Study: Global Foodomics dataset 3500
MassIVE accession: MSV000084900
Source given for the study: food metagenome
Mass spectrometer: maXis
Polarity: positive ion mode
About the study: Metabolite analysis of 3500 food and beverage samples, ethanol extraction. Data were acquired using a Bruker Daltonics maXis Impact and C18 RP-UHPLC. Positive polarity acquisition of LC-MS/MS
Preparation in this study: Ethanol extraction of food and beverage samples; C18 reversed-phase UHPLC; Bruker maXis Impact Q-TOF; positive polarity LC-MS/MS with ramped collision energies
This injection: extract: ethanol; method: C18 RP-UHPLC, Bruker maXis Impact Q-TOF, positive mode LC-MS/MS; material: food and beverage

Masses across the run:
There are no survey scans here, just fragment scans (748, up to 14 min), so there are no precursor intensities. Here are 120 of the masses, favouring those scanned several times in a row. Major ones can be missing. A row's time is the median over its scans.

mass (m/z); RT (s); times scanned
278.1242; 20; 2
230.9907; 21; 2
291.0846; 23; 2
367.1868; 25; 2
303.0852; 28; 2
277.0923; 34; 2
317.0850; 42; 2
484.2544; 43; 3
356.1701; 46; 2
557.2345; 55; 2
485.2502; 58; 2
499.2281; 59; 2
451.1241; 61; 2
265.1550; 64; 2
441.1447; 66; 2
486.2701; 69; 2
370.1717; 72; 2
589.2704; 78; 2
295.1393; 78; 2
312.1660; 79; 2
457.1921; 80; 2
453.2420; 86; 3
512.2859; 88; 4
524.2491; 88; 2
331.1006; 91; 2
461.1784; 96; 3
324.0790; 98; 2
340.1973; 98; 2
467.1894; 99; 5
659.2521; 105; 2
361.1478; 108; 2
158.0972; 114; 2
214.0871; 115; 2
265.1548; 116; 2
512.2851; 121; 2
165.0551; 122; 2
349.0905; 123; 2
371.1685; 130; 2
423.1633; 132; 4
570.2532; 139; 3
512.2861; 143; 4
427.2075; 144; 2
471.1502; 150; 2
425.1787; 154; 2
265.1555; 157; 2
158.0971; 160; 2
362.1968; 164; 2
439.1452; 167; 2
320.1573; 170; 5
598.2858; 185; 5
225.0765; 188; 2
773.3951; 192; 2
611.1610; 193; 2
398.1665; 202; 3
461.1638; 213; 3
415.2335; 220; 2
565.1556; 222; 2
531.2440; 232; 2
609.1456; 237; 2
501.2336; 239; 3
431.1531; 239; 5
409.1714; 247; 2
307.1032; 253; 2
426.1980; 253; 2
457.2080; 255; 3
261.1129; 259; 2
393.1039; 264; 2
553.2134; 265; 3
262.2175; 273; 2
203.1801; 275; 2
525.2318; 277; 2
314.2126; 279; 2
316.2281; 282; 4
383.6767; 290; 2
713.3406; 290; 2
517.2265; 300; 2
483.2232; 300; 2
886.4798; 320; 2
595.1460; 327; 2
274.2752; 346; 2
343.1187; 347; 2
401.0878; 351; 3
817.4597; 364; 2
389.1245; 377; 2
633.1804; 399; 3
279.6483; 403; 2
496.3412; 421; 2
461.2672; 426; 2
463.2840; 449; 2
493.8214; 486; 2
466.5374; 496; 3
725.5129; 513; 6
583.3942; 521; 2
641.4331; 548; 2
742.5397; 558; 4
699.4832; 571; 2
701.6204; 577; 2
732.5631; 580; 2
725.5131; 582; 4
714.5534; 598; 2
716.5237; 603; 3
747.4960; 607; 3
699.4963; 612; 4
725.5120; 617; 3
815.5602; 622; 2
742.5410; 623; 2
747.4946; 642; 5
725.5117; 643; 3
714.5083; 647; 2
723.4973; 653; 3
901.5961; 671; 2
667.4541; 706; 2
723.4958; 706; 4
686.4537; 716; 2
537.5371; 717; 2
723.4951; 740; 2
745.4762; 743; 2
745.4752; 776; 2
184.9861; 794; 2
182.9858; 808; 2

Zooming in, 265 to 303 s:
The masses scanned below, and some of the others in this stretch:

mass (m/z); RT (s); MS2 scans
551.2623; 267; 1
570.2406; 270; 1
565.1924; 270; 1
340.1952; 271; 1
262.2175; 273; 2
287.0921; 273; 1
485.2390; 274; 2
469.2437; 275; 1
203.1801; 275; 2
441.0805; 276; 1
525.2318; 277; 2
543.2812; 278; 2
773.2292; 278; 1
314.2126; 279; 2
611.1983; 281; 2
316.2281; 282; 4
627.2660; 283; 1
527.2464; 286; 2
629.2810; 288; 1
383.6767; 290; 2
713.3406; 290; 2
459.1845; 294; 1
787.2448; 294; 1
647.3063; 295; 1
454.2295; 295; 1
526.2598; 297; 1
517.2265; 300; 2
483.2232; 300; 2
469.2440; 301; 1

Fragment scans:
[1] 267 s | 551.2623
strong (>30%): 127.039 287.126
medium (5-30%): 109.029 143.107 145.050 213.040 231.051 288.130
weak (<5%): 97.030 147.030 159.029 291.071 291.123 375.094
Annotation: Ion formula probably C30H40NaO8+.
Peaks: 287.126 C15H20NaO4+ | 231.051 C9H11O7+ | 213.040 C9H9O6+ | 147.030 C5H7O5+ | 145.050 C6H9O4+ | 143.107 C8H15O2+ | 127.039 C6H7O3+ | 109.029 C6H5O2+

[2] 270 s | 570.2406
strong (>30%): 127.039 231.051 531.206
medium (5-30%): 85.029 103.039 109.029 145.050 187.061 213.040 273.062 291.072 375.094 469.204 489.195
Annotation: Ion C23H40NO15+, likely [M+NH4]+ of C23H36O15; structure open.
Peaks: 291.072 C11H15O9+ | 273.062 C11H13O8+ | 231.051 C9H11O7+ | 213.040 C9H9O6+ | 187.061 C8H11O5+ | 145.050 C6H9O4+ | 127.039 C6H7O3+ | 109.029 C6H5O2+ | 103.039 C4H7O3+ | 85.029 C4H5O2+

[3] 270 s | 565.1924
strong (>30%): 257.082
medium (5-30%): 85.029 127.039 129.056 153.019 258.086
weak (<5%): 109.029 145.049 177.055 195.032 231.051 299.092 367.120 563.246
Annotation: Tentatively CC1OC(OCC2OC(Oc3cc(O)c4c(c3)OC(c3ccccc3)CC4=O)C(O)C(O)C2O)C(O)C(O)C1O or a related isomer (C27H32O13, [M+H]+).
Peaks: 257.082 C15H13O4+ | 177.055 C10H9O3+ | 153.019 C7H5O4+ | 127.039 C6H7O3+ | 85.029 C4H5O2+
Structure candidates for C27H32O13 [M+H]+, most likely first: CC1OC(OCC2OC(Oc3cc(O)c4c(c3)OC(c3ccccc3)CC4=O)C(O)C(O)C2O)C(O)C(O)C1O, p=0.24 | Pinocembrin 7-rhamnosylglucoside, CC1OC(OC2C(Oc3cc(O)c4c(c3)OC(c3ccccc3)CC4=O)OC(CO)C(O)C2O)C(O)C(O)C1O, p=0.17 | CC1OC(OC2C(O)C(CO)OC(Oc3cc(O)c4c(c3)OC(c3ccccc3)CC4=O)C2O)C(O)C(O)C1O, p=0.04 | other, p=0.55

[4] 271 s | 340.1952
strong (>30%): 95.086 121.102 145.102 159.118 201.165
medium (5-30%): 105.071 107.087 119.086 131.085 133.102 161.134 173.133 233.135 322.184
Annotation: Ion C18H30NO3S+, likely [M+H]+ of C18H29NO3S; structure open.
Peaks: 322.184 C18H28NO2S+ (H2O lost) | 201.165 C15H21+ (C3H9NO3S lost) | 173.133 C13H17+ (C5H13NO3S lost) | 159.118 C12H15+ (C6H15NO3S lost) | 145.102 C11H13+ (C7H17NO3S lost) | 133.102 C10H13+ | 131.085 C10H11+ | 121.102 C9H13+ | 119.086 C9H11+ | 105.071 C8H9+ | 95.086 C7H11+

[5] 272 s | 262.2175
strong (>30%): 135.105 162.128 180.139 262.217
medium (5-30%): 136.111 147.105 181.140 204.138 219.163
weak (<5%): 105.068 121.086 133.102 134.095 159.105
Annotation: Ion C17H28NO+, likely [M+H]+ of C17H27NO; structure open.
Peaks: 262.217 C17H28NO+ (precursor) | 180.139 C11H18NO+ (C6H10 lost) | 162.128 C11H16N+ (C6H12O lost) | 147.105 C10H13N+• | 135.105 C9H13N+•

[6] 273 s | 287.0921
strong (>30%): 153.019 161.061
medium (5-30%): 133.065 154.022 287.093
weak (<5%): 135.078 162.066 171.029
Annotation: C16H14O5, seen as [M+H]+. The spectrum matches isosakuranetin, c12cc(O)cc(O)c1C(=O)CC(c1ccc(OC)cc1)O2 (MSI level 2).
Peaks: 287.093 C16H15O5+ (precursor) | 161.061 C10H9O2+ (C6H6O3 lost) | 153.019 C7H5O4+ (C9H10O lost) | 133.065 C9H9O+ (C7H6O4 lost)

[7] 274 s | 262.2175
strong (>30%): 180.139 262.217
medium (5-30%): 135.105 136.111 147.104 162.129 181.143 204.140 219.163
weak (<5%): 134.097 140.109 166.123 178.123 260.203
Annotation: Ion C17H28NO+, likely [M+H]+ of C17H27NO; structure open.
Peaks: 262.217 C17H28NO+ (precursor) | 219.163 C14H21NO+• | 204.140 C13H18NO+ (C4H10 lost) | 180.139 C11H18NO+ (C6H10 lost) | 178.123 C11H16NO+ (C6H12 lost) | 166.123 C10H16NO+ (C7H12 lost) | 162.129 C11H16N+ (C6H12O lost) | 147.104 C10H13N+• | 135.105 C9H13N+• | 134.097 C9H12N+ (C8H16O lost)

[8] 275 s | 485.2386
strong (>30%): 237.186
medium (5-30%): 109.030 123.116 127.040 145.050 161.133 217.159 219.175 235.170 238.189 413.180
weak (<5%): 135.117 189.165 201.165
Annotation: Ion C24H37O10+, likely [M+H]+ of C24H36O10; structure open. Likely class: Prenol lipids.
Peaks: 237.186 C15H25O2+ | 235.170 C15H23O2+ | 219.175 C15H23O+ | 217.159 C15H21O+ | 201.165 C15H21+ | 189.165 C14H21+ | 161.133 C12H17+ | 145.050 C6H9O4+ | 135.117 C10H15+ | 127.040 C6H7O3+ | 109.030 C6H5O2+

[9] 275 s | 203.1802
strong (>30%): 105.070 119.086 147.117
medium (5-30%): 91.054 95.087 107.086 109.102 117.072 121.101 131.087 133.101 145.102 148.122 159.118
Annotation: The ion is C15H23+.
Peaks: 147.117 C11H15+ (C4H8 lost) | 145.102 C11H13+ (C4H10 lost) | 131.087 C10H11+ (C5H12 lost) | 121.101 C9H13+ (C6H10 lost) | 119.086 C9H11+ (C6H12 lost) | 109.102 C8H13+ (C7H10 lost) | 107.086 C8H11+ (C7H12 lost) | 105.070 C8H9+ (C7H14 lost) | 95.087 C7H11+ (C8H12 lost) | 91.054 C7H7+ (C8H16 lost)

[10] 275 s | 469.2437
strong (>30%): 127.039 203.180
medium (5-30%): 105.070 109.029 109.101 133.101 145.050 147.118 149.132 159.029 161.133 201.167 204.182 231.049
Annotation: The ion is C24H37O9+.
Peaks: 203.180 C15H23+ | 161.133 C12H17+ | 159.029 C6H7O5+ | 149.132 C11H17+ | 147.118 C11H15+ | 145.050 C6H9O4+ | 133.101 C10H13+ | 127.039 C6H7O3+ | 109.101 C8H13+ | 109.029 C6H5O2+ | 105.070 C8H9+

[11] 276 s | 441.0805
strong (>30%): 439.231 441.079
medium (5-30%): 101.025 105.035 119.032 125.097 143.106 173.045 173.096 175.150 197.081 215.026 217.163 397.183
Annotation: Ion formula probably C20H18NaO10+. Another ion of the same compound would help confirm this. Some main peaks are unassigned, so the spectrum may be mixed.

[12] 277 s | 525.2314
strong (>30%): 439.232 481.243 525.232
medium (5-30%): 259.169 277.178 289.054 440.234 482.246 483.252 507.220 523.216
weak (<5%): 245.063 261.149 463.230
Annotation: Ion C24H38NaO11+, likely [M+Na]+ of C24H38O11; structure open. Likely class: Prenol lipids.
Peaks: 525.232 C24H38NaO11+ (precursor) | 507.220 C24H36NaO10+ (H2O lost) | 481.243 C23H38NaO9+ (CO2 lost) | 463.230 C23H36NaO8+ (CH2O3 lost) | 439.232 C21H36NaO8+ (C3H2O3 lost) | 289.054 C9H14NaO9+ | 277.178 C15H26NaO3+ | 259.169 C15H24NaO2+ | 245.063 C8H14NaO7+

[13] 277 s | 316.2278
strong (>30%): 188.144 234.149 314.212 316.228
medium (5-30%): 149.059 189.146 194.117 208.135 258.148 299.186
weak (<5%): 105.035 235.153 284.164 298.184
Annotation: Ion C20H30NO2+, likely [M+H]+ of C20H29NO2; structure open.

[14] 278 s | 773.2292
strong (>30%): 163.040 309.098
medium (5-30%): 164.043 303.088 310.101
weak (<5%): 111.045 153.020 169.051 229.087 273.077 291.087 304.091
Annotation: Tentatively COc1ccc(C2CC(=O)c3c(O)cc(OC4OC(COC5OC(C)C(O)C(O)C5O)C(O)C(OC(=O)C=Cc5ccc(O)c(O)c5)C4O)cc3O2)cc1O or a related isomer (C37H40O18, [M+H]+).
Peaks: 309.098 C15H17O7+ | 303.088 C16H15O6+ | 273.077 C15H13O5+ | 229.087 C14H13O3+ | 163.040 C9H7O3+

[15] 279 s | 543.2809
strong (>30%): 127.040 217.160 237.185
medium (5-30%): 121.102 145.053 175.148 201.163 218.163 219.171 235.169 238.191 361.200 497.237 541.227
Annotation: Ion C27H43O11+, likely [M+H]+ of C27H42O11; structure open.
Peaks: 361.200 C21H29O5+ (C6H14O6 lost) | 237.185 C15H25O2+ | 235.169 C15H23O2+ | 217.160 C15H21O+ | 175.148 C13H19+ | 127.040 C6H7O3+ | 121.102 C9H13+

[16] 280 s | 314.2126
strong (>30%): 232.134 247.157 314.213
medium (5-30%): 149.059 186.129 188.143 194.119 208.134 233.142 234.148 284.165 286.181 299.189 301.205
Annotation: Ion formula probably C20H28NO2+.
Peaks: 314.213 C20H28NO2+ (precursor) | 301.205 C19H27NO2+• | 299.189 C19H25NO2+• | 286.181 C18H24NO2+ (C2H4 lost) | 284.165 C18H22NO2+ (C2H6 lost) | 247.157 C15H21NO2+• | 233.142 C14H19NO2+• | 232.134 C14H18NO2+ (C6H10 lost) | 208.134 C12H18NO2+ (C8H10 lost) | 194.119 C11H16NO2+ (C9H12 lost) | 188.143 C13H18N+ (C7H10O2 lost) | 186.129 C13H16N+ (C7H12O2 lost) | 149.059 C9H9O2+ (C11H19N lost)

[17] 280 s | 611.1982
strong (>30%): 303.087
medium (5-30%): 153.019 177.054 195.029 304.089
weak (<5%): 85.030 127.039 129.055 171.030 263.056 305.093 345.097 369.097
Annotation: Tentatively Hesperidin, COc1ccc(C2CC(=O)c3c(O)cc(OC4OC(COC5OC(C)C(O)C(O)C5O)C(O)C(O)C4O)cc3O2)cc1O or a related isomer (C28H34O15, [M+H]+). Likely class: Flavonoids.
Peaks: 303.087 C16H15O6+ | 263.056 C13H11O6+ | 195.029 C9H7O5+ | 177.054 C10H9O3+ | 153.019 C7H5O4+ | 129.055 C6H9O3+

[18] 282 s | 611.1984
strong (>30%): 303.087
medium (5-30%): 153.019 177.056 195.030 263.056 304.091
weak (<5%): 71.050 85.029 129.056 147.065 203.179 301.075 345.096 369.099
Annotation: Tentatively Hesperidin, COc1ccc(C2CC(=O)c3c(O)cc(OC4OC(COC5OC(C)C(O)C(O)C5O)C(O)C(O)C4O)cc3O2)cc1O or a related isomer (C28H34O15, [M+H]+). Likely class: Flavonoids.
Peaks: 303.087 C16H15O6+ | 263.056 C13H11O6+ | 195.030 C9H7O5+ | 177.056 C10H9O3+ | 153.019 C7H5O4+

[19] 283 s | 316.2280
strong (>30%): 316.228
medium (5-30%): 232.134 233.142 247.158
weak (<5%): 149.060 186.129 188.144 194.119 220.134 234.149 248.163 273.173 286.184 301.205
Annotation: The ion is C20H30NO2+.
Peaks: 316.228 C20H30NO2+ (precursor) | 301.205 C19H27NO2+• | 273.173 C17H23NO2+• | 247.158 C15H21NO2+• | 234.149 C14H20NO2+ (C6H10 lost) | 233.142 C14H19NO2+• | 232.134 C14H18NO2+ (C6H12 lost) | 220.134 C13H18NO2+ (C7H12 lost) | 188.144 C13H18N+ (C7H12O2 lost) | 186.129 C13H16N+ (C7H14O2 lost) | 149.060 C9H9O2+ (C11H21N lost)

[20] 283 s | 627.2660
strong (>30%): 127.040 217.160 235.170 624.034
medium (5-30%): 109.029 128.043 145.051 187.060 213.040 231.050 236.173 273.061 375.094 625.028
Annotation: Ion C30H43O14+, likely [M+H]+ of C30H42O14; structure open.
Peaks: 375.094 C15H19O11+ | 273.061 C11H13O8+ | 235.170 C15H23O2+ | 231.050 C9H11O7+ | 217.160 C15H21O+ | 213.040 C9H9O6+ | 187.060 C8H11O5+ | 145.051 C6H9O4+ | 127.040 C6H7O3+ | 109.029 C6H5O2+

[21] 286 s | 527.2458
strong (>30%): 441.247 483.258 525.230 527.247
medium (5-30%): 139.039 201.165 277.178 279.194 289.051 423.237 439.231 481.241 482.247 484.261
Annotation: Ion C24H40NaO11+, likely [M+Na]+ of C24H40O11; structure open. Likely class: Prenol lipids.
Peaks: 527.247 C24H40NaO11+ (precursor) | 483.258 C23H40NaO9+ (CO2 lost) | 481.241 C23H38NaO9+ (CH2O2 lost) | 441.247 C21H38NaO8+ (C3H2O3 lost) | 439.231 C21H36NaO8+ (C3H4O3 lost) | 279.194 C15H28NaO3+ | 277.178 C15H26NaO3+ | 201.165 C15H21+ | 139.039 C7H7O3+

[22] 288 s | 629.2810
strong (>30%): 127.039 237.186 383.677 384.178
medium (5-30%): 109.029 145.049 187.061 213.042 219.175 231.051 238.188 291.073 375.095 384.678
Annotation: Ion C30H45O14+, likely [M+H]+ of C30H44O14; structure open.
Peaks: 384.178 C19H28O8+• | 375.095 C15H19O11+ | 291.073 C11H15O9+ | 237.186 C15H25O2+ | 231.051 C9H11O7+ | 219.175 C15H23O+ | 187.061 C8H11O5+ | 145.049 C6H9O4+ | 127.039 C6H7O3+ | 109.029 C6H5O2+

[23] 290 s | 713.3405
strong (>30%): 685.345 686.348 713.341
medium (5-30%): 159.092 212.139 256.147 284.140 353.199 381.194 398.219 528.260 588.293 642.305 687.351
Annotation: Ion C37H45N8O7+, likely [M+H]+ of C37H44N8O7; structure open. Likely class: Carboxylic acids and derivatives.
Peaks: 713.341 C37H45N8O7+ (precursor) | 685.345 C36H45N8O6+ (CO lost) | 642.305 C34H40N7O6+ (C3H5NO lost) | 588.293 C31H38N7O5+ (C6H7NO2 lost) | 284.140 C16H18N3O2+ | 212.139 C10H18N3O2+ | 159.092 C10H11N2+
Structure candidates for C37H44N8O7 [M+H]+, most likely first: CC1NC(=O)CNC(=O)CNC(=O)C(Cc2ccccc2)NC(=O)C(Cc2c[nH]c3ccccc23)NC(=O)C2CCCN2C(=O)C2CCCN2C1=O (in silico), p=0.21 | other, p=0.79

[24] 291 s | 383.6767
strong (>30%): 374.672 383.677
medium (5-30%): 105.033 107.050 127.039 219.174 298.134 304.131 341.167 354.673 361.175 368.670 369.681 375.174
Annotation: Small ions: 127.039 C6H7O3+, 107.050 C7H7O+. No formula scored well. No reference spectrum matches.

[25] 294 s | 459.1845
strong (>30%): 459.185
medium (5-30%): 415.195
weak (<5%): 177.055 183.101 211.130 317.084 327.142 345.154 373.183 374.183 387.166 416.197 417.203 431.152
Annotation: Ion C19H32NaO11+, likely [M+Na]+ of C19H32O11; structure open.
Peaks: 459.185 C19H32NaO11+ (precursor) | 431.152 C17H28NaO11+ (C2H4 lost) | 415.195 C18H32NaO9+ (CO2 lost) | 373.183 C16H30NaO8+ (C3H2O3 lost) | 327.142 C14H24NaO7+ (C5H8O4 lost) | 317.084 C11H18NaO9+ (C8H14O2 lost)

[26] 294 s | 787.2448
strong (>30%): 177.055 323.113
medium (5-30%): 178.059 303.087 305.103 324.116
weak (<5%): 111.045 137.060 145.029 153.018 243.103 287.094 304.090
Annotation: The ion is C38H43O18+.
Peaks: 323.113 C16H19O7+ | 305.103 C16H17O6+ | 303.087 C16H15O6+ | 243.103 C15H15O3+ | 177.055 C10H9O3+ | 145.029 C9H5O2+

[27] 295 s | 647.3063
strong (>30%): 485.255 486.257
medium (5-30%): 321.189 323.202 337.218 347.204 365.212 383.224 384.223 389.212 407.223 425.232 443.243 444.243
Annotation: Losses from the precursor: C6H10O5 to 485.255, C12H20O10 to 323.202. No formula scored well. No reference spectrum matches.

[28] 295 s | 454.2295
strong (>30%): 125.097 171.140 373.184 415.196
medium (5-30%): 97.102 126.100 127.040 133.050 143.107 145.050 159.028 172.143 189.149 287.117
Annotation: Comes out with scan 25, and together they fit one molecule, C19H32O11, as [M+Na]+ there and [M+NH4]+ here. So this ion is probably C19H36NO11+.

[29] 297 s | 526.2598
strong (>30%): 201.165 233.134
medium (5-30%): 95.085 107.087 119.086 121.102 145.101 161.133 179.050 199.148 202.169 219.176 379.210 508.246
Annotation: Formula only (level 4): C26H32FN7O4, [M+H]+.
Peaks: 508.246 C26H31FN7O3+ (H2O lost) | 201.165 C15H21+ | 179.050 C13H7O+ | 161.133 C12H17+ | 145.101 C11H13+ | 121.102 C9H13+ | 119.086 C9H11+ | 107.087 C5H12FO+

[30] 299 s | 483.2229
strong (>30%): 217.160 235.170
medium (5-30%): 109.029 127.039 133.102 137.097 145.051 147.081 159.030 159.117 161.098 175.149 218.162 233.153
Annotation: Ion C24H35O10+, likely [M+H]+ of C24H34O10; structure open. Likely class: Prenol lipids.
Peaks: 235.170 C15H23O2+ | 233.153 C15H21O2+ | 217.160 C15H21O+ | 175.149 C13H19+ | 159.117 C12H15+ | 159.030 C6H7O5+ | 147.081 C10H11O+ | 137.097 C9H13O+ | 133.102 C10H13+ | 127.039 C6H7O3+ | 109.029 C6H5O2+

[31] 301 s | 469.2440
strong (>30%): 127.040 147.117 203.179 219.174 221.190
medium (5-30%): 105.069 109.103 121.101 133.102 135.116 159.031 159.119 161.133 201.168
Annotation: The ion is C24H37O9+.
Peaks: 221.190 C15H25O+ | 219.174 C15H23O+ | 203.179 C15H23+ | 161.133 C12H17+ | 147.117 C11H15+ | 133.102 C10H13+ | 121.101 C9H13+ | 105.069 C8H9+

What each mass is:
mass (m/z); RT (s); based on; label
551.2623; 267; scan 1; tentatively C30H40NaO8+
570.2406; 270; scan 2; probably C23H36O15 [M+NH4]+
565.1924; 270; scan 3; tentatively CC1OC(OCC2OC(Oc3cc(O)c4c(c3)OC(c3ccccc3)CC4=O)C(O)C(O)C2O)C(O)C(O)C1O or an isomer, C27H32O13 [M+H]+
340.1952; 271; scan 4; probably C18H29NO3S [M+H]+
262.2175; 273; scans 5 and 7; probably C17H27NO [M+H]+
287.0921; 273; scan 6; putatively isosakuranetin, C16H14O5 [M+H]+
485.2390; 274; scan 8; probably C24H36O10 [M+H]+
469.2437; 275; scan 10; C24H37O9+
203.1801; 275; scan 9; C15H23+
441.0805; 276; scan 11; tentatively C20H18NaO10+ (the spectrum may be mixed)
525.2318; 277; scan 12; probably C24H38O11 [M+Na]+
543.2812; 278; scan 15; probably C27H42O11 [M+H]+
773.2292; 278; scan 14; tentatively COc1ccc(C2CC(=O)c3c(O)cc(OC4OC(COC5OC(C)C(O)C(O)C5O)C(O)C(OC(=O)C=Cc5ccc(O)c(O)c5)C4O)cc3O2)cc1O or an isomer, C37H40O18 [M+H]+
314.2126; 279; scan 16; tentatively C20H28NO2+
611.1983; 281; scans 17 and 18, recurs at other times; tentatively Hesperidin or an isomer, C28H34O15 [M+H]+ (perhaps background, or a peak's tail)
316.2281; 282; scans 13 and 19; probably C20H29NO2 [M+H]+
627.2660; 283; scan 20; probably C30H42O14 [M+H]+
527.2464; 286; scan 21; probably C24H40O11 [M+Na]+
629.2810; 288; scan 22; probably C30H44O14 [M+H]+
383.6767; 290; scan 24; unlabelled
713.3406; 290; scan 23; probably C37H44N8O7 [M+H]+
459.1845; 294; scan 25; probably C19H32O11 [M+Na]+
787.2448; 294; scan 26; C38H43O18+
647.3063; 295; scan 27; unlabelled
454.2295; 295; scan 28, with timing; probably [M+NH4]+ of the molecule that gives 459.1845 (C19H32O11)
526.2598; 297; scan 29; probably C26H32FN7O4 [M+H]+
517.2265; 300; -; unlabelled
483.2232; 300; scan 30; probably C24H34O10 [M+H]+
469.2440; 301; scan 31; C24H37O9+

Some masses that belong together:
- At 294 s, 2 masses probably come from one molecule, C19H32O11: 459.1845 [M+Na]+ and 454.2295 [M+NH4]+.